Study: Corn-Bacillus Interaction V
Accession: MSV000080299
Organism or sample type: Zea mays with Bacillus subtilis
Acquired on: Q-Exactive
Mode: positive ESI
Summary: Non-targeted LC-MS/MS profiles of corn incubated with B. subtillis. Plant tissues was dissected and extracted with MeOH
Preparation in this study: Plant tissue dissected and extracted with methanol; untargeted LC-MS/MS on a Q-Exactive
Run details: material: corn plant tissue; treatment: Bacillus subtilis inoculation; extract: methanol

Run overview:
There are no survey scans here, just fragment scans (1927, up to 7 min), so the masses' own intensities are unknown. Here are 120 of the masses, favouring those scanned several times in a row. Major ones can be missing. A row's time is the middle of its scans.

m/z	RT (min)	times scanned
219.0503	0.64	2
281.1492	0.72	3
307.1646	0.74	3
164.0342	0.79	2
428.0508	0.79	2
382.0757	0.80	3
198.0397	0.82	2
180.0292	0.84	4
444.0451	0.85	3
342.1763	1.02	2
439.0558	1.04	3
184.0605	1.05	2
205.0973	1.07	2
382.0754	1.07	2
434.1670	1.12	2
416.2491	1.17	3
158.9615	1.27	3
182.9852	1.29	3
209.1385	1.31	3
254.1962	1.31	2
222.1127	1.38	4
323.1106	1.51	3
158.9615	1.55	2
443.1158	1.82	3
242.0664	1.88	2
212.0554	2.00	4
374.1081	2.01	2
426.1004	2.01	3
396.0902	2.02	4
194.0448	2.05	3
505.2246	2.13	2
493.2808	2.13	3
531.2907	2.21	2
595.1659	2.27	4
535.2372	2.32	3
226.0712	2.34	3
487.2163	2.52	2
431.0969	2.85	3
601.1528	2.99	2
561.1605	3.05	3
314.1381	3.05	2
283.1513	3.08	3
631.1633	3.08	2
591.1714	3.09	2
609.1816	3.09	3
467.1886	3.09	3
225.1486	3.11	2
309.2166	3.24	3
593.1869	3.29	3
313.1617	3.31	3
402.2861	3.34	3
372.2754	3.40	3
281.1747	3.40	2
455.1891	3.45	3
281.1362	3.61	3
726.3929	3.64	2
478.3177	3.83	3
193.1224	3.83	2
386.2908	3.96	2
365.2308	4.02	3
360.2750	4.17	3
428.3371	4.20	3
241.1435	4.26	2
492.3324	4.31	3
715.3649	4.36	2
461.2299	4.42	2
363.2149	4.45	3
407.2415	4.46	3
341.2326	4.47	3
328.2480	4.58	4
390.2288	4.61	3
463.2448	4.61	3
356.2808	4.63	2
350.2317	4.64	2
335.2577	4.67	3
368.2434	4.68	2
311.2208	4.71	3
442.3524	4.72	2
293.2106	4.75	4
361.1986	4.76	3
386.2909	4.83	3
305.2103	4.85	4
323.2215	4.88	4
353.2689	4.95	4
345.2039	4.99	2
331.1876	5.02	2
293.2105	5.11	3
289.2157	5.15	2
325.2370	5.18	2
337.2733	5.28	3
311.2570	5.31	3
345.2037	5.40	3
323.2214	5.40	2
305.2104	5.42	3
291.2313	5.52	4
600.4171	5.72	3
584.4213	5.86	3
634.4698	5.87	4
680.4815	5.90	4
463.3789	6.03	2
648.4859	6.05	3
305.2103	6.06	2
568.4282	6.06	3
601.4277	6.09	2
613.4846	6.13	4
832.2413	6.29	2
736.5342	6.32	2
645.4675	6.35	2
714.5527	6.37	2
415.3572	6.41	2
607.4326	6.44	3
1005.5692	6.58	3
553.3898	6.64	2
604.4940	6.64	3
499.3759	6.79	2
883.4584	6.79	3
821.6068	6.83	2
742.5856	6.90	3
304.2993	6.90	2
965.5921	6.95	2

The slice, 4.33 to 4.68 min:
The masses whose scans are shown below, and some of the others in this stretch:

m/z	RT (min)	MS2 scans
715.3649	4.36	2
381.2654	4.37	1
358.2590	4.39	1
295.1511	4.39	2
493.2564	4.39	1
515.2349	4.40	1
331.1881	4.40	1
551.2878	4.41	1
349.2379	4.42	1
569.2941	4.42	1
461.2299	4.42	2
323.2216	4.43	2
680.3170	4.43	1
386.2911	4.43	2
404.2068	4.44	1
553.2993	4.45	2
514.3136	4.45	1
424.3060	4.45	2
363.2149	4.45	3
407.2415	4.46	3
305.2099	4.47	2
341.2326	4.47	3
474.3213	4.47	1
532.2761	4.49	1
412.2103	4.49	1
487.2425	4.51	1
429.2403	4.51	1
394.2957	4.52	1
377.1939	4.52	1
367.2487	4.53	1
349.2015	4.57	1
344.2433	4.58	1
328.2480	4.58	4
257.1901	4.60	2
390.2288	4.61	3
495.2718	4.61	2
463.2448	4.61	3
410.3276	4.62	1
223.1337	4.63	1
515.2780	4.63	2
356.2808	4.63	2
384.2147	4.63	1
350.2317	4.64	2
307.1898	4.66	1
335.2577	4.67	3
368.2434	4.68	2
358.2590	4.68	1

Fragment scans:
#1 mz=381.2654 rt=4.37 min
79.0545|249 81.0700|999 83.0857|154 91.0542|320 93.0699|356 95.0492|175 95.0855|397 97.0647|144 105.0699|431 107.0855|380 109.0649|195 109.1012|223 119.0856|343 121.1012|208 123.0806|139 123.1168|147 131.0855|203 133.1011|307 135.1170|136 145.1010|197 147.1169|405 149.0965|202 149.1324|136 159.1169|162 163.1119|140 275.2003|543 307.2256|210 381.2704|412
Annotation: Fragment formulas: 275.2003 C18H27O2+, 147.1169 C11H15+, 105.0699 C8H9+, 81.0700 C6H9+. Composition C22H37O5+; not identified further.

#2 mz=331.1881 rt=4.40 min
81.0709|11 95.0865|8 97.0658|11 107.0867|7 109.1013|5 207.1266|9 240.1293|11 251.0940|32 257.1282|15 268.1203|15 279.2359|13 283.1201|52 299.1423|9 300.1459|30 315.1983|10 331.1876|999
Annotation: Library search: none. No confident formula. Mass differences fit CH5N to 300.1459. Low-mass fragments fit 109.1013 C8H13+, 81.0709 C6H9+.

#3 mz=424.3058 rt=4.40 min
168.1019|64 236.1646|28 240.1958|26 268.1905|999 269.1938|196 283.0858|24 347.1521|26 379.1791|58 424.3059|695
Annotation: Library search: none. Formula candidates: C24H42NO5+ 0.37.

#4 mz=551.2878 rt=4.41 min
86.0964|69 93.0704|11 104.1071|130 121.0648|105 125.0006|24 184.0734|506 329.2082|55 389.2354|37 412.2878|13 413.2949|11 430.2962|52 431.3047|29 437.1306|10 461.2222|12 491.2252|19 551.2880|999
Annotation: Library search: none. Formula candidates: C33H40N2NaO4+ 0.48. Low-mass fragments fit 104.1071 C5H14NO+, 86.0964 C5H12N+.

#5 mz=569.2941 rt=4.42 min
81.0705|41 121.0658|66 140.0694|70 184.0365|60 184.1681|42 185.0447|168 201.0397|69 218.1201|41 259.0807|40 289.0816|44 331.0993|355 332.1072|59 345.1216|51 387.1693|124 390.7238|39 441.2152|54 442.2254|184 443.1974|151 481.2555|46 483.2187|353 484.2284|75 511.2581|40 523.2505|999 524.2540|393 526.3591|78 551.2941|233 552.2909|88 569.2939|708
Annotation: Likely formula C27H46O11 ([M+Na]+, ion C27H46NaO11+). A better scan would help confirm this.

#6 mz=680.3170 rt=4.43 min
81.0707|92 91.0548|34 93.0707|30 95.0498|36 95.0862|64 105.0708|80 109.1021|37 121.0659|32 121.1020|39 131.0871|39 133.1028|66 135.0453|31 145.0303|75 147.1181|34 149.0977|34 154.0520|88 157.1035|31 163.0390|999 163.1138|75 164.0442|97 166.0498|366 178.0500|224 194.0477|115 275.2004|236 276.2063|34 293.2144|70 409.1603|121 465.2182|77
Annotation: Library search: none. No confident formula. Low-mass fragments fit 105.0708 C8H9+, 95.0862 C7H11+, 81.0707 C6H9+.

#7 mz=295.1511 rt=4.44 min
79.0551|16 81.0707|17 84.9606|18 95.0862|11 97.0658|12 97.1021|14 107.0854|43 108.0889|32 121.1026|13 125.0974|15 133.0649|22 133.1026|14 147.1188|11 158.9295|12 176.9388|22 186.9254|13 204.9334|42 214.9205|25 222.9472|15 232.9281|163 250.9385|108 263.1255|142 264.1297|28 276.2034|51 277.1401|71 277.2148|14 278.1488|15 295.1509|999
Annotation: Likely formula C14H24O5 ([M+Na]+, ion C14H24NaO5+).

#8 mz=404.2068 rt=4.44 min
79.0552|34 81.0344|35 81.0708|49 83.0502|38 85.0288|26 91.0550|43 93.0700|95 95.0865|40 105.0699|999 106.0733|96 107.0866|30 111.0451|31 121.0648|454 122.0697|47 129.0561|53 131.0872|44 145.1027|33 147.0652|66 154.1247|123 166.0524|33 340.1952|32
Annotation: Likely formula C22H26O6 ([M+NH4]+, ion C22H30NO6+).
Structure candidates for C22H26O6 [M+NH4]+, most likely first: Cc1ccc(C2OC3COC(c4ccc(C)cc4)OC3C(C(O)CO)O2)cc1 47%; Cc1ccc(C2OCC(C(O)C(O)C3COC(c4ccc(C)cc4)O3)O2)cc1 9%; Cc1ccccc1C1OC2COC(c3ccccc3C)OC2C(C(O)CO)O1 4%; Cc1ccc(C2OCC(C3OC(c4ccc(C)cc4)OC3C(O)CO)O2)cc1 3%; something else 37%

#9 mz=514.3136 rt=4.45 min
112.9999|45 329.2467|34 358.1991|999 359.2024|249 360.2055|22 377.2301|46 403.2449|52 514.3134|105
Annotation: Tentative composition C28H45NNaO6+. Another ion of the same compound would help confirm this.

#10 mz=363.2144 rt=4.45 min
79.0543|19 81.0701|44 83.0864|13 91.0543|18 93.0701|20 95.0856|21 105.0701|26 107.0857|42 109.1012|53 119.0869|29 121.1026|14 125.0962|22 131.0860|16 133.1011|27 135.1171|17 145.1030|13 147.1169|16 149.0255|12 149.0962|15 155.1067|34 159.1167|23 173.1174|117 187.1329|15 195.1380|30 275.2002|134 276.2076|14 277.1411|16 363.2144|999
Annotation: Tentative composition C19H32NaO5+. A better scan would help confirm this.

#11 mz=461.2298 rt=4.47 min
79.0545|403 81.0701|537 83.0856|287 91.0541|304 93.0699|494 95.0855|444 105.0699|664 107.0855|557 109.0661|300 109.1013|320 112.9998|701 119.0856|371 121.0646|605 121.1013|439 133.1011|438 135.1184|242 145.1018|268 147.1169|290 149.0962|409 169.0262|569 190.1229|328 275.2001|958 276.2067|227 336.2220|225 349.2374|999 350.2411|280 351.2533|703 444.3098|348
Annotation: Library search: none. Formula candidates: C22H38O8P+ 0.58. The first would be C22H37O8P as [M+H]+. Under C22H38O8P+: assigned product ions: 351.2533 C21H35O4+, 349.2374 C21H33O4+, 275.2001 C18H27O2+, 121.0646 C8H9O+, 112.9998 CH6O4P+, 105.0699 C8H9+.

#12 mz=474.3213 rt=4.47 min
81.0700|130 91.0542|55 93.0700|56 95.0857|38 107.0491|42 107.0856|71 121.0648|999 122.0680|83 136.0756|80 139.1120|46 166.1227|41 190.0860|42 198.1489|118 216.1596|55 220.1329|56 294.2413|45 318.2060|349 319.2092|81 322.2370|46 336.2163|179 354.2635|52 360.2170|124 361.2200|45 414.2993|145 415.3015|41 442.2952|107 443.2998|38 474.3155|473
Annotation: Tentative composition C28H44NO5+.

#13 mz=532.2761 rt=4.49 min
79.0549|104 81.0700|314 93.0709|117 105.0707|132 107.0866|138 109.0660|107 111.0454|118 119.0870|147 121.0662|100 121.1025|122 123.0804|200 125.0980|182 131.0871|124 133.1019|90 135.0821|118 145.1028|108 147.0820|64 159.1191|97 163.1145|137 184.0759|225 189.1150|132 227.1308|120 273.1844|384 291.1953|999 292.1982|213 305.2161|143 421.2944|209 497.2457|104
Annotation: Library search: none. No confident formula. Low-mass fragments fit 105.0707 C8H9+, 81.0700 C6H9+, 79.0549 C6H7+.

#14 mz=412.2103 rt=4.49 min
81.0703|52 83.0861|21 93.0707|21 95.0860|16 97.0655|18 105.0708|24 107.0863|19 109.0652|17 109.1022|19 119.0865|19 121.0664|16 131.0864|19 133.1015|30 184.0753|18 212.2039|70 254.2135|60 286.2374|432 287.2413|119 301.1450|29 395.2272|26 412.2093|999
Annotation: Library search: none. No confident formula. Low-mass fragments fit 105.0708 C8H9+, 81.0703 C6H9+.

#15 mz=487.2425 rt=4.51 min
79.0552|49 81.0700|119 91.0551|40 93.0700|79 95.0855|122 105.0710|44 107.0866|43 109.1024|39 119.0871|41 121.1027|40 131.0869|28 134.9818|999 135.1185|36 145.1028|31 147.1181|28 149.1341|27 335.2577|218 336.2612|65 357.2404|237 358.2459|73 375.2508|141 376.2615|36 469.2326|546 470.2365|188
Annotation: Fragment formulas: 469.2326 C22H39NaO7P+, 375.2508 C21H36NaO4+, 134.9818 CH5NaO4P+. Tentative composition C22H41NaO8P+.

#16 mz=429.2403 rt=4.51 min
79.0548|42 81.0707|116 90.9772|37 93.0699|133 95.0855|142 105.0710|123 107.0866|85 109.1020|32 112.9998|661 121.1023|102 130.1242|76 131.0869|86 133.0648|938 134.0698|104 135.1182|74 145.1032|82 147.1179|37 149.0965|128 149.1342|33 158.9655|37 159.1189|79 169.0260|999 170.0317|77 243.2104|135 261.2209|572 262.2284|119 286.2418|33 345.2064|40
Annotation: Tentative composition C27H34NaO3+. Another ion of the same compound would help confirm this.

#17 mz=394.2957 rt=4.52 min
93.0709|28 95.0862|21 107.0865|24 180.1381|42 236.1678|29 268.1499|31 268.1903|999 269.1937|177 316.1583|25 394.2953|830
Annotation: Tentative composition C23H40NO4+. A better scan would help confirm this.

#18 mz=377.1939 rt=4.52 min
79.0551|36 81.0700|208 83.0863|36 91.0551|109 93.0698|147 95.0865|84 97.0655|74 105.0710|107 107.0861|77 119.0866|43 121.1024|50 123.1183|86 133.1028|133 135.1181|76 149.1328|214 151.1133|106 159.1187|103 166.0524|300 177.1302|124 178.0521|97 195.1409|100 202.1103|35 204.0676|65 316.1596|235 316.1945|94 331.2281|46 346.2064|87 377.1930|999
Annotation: Tentative composition C19H30NaO6+. A better scan would help confirm this.

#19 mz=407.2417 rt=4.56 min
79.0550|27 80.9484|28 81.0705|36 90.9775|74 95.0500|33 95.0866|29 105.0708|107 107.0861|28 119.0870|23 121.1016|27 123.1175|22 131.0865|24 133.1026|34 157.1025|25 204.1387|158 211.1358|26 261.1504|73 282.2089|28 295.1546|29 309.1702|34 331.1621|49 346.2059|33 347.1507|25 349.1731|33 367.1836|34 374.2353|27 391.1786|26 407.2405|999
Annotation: Tentative composition C23H35O6+.

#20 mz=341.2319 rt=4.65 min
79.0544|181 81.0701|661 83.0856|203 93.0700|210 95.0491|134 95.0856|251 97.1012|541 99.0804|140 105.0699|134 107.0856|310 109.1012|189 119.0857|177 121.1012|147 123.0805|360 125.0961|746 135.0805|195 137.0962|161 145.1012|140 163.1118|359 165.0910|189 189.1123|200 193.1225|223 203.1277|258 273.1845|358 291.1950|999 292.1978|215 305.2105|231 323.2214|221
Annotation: Assigned ions: 291.1950 C18H27O3+, 125.0961 C8H13O+. Composition C19H33O5+; not identified further.

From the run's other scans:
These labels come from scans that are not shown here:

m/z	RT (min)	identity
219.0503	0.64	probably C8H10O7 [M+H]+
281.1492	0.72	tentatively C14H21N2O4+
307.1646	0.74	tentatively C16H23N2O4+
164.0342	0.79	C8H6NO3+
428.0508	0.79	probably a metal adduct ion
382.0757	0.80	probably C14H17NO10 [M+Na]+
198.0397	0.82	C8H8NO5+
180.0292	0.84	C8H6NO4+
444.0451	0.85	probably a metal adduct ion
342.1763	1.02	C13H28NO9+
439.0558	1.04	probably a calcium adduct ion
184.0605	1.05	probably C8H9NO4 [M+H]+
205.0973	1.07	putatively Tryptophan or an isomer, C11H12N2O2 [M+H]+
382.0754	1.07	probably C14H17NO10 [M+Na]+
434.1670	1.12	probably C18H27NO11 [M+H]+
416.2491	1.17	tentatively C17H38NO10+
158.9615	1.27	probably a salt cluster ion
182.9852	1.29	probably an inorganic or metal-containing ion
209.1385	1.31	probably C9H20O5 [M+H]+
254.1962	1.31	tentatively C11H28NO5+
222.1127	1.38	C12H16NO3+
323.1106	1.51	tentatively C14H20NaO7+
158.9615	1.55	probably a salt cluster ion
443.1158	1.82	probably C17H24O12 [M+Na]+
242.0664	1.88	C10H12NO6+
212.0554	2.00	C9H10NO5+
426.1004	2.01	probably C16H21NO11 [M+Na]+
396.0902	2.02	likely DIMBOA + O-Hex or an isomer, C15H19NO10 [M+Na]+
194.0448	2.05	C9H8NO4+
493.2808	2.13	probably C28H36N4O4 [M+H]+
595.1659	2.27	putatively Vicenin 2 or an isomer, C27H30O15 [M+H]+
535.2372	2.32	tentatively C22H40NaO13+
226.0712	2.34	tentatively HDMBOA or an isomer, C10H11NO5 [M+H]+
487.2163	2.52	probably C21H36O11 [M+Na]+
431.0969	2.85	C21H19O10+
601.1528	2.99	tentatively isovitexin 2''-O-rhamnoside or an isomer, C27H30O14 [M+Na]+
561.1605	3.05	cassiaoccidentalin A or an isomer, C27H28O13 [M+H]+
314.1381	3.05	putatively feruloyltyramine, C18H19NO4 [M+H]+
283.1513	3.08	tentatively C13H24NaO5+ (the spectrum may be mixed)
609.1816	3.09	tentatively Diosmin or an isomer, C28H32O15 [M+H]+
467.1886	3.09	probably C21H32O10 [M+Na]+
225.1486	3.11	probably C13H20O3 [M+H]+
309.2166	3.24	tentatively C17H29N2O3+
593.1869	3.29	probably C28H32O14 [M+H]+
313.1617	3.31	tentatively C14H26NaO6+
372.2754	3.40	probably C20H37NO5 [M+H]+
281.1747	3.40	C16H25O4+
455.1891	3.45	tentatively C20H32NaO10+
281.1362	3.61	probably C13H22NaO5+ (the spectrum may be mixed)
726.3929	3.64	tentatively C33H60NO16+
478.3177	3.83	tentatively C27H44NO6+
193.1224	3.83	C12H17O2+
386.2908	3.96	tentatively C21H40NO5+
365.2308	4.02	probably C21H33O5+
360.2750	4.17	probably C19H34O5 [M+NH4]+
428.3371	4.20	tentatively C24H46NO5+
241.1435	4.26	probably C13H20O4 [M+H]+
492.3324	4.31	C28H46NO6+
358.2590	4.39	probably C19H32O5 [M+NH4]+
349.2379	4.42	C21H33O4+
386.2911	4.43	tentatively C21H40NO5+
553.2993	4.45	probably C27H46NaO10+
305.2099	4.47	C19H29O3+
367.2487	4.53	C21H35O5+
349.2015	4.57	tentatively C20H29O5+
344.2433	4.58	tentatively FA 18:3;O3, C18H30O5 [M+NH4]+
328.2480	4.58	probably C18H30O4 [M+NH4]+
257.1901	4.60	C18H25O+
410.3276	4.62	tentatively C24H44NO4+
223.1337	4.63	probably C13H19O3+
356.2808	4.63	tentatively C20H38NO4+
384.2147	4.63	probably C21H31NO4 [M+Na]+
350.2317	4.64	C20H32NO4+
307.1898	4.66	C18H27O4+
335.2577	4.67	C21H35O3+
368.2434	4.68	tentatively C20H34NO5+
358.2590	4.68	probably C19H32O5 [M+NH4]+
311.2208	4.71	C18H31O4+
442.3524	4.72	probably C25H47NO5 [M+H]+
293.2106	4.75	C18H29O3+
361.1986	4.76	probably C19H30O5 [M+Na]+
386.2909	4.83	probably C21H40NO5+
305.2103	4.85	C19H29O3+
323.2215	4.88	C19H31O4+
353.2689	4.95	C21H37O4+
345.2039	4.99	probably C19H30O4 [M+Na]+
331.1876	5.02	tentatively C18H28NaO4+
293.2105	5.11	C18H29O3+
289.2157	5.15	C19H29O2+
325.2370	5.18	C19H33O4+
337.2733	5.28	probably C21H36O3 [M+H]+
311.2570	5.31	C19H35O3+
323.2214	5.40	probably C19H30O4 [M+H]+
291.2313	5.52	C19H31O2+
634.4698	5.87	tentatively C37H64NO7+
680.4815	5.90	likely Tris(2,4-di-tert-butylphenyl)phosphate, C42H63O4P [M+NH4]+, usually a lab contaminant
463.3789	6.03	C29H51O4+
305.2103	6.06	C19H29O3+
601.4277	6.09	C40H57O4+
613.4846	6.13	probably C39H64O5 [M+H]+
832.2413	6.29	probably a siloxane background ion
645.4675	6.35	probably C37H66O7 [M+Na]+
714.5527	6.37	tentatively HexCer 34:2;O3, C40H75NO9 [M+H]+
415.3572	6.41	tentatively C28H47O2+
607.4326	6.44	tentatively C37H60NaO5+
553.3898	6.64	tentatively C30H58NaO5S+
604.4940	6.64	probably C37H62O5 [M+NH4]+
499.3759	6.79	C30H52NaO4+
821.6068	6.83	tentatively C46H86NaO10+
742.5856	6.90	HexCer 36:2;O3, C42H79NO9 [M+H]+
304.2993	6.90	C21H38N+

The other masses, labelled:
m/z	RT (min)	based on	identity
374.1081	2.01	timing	probably [M+H]+ of the molecule that gives 396.0902 (likely DIMBOA + O-Hex or an isomer)
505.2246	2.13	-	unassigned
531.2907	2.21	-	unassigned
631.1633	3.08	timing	probably [M+Na]+ of the molecule that gives 609.1816 (tentatively Diosmin or an isomer)
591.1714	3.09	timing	probably [M+H-H2O]+ of the molecule that gives 609.1816 (tentatively Diosmin or an isomer)
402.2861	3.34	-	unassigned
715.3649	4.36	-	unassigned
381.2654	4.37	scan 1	C22H37O5+
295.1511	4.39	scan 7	probably C14H24O5 [M+Na]+
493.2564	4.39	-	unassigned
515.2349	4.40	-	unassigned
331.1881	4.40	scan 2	unassigned
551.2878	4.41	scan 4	unassigned
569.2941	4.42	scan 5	probably C27H46O11 [M+Na]+
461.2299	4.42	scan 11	unassigned
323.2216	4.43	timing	probably [M+H-H2O]+ of the molecule that gives 358.2590 (C19H32O5)
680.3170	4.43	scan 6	unassigned
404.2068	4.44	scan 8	probably C22H26O6 [M+NH4]+
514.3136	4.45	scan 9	tentatively C28H45NNaO6+
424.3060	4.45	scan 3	unassigned
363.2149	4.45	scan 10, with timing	probably [M+Na]+ of the molecule that gives 358.2590 (C19H32O5)
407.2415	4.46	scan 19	tentatively C23H35O6+
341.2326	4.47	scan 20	C19H33O5+
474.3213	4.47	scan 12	tentatively C28H44NO5+
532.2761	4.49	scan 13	unassigned
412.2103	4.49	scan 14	unassigned
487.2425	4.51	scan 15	tentatively C22H41NaO8P+
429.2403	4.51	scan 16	tentatively C27H34NaO3+
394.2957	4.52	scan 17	tentatively C23H40NO4+
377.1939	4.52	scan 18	tentatively C19H30NaO6+
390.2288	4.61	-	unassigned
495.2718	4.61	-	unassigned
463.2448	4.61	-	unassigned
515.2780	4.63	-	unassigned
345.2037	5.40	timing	probably [M+Na]+ of the molecule that gives 323.2214 (C19H30O4)
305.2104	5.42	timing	probably [M+H-H2O]+ of the molecule that gives 323.2214 (C19H30O4)
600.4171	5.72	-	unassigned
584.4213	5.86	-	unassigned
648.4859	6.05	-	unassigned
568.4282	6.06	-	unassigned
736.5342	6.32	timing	probably [M+Na]+ of the molecule that gives 714.5527 (tentatively HexCer 34:2;O3)
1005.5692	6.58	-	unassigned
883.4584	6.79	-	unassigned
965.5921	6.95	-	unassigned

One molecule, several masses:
- At 2.02 min, 2 masses probably come from one molecule, likely DIMBOA + O-Hex or an isomer (C15H19NO10): 396.0902 [M+Na]+ and 374.1081 [M+H]+.
- At 3.09 min, 3 masses probably come from one molecule, tentatively Diosmin or an isomer (C28H32O15): 609.1816 [M+H]+, 631.1633 [M+Na]+ and 591.1714 [M+H-H2O]+.
- At 4.39 min, 3 masses probably come from one molecule, C19H32O5: 358.2590 [M+NH4]+, 363.2149 [M+Na]+ and 323.2216 [M+H-H2O]+.
- At 5.40 min, 3 masses probably come from one molecule, C19H30O4: 323.2214 [M+H]+, 345.2037 [M+Na]+ and 305.2104 [M+H-H2O]+.
- At 6.37 min, 2 masses probably come from one molecule, tentatively HexCer 34:2;O3 (C40H75NO9): 714.5527 [M+H]+ and 736.5342 [M+Na]+.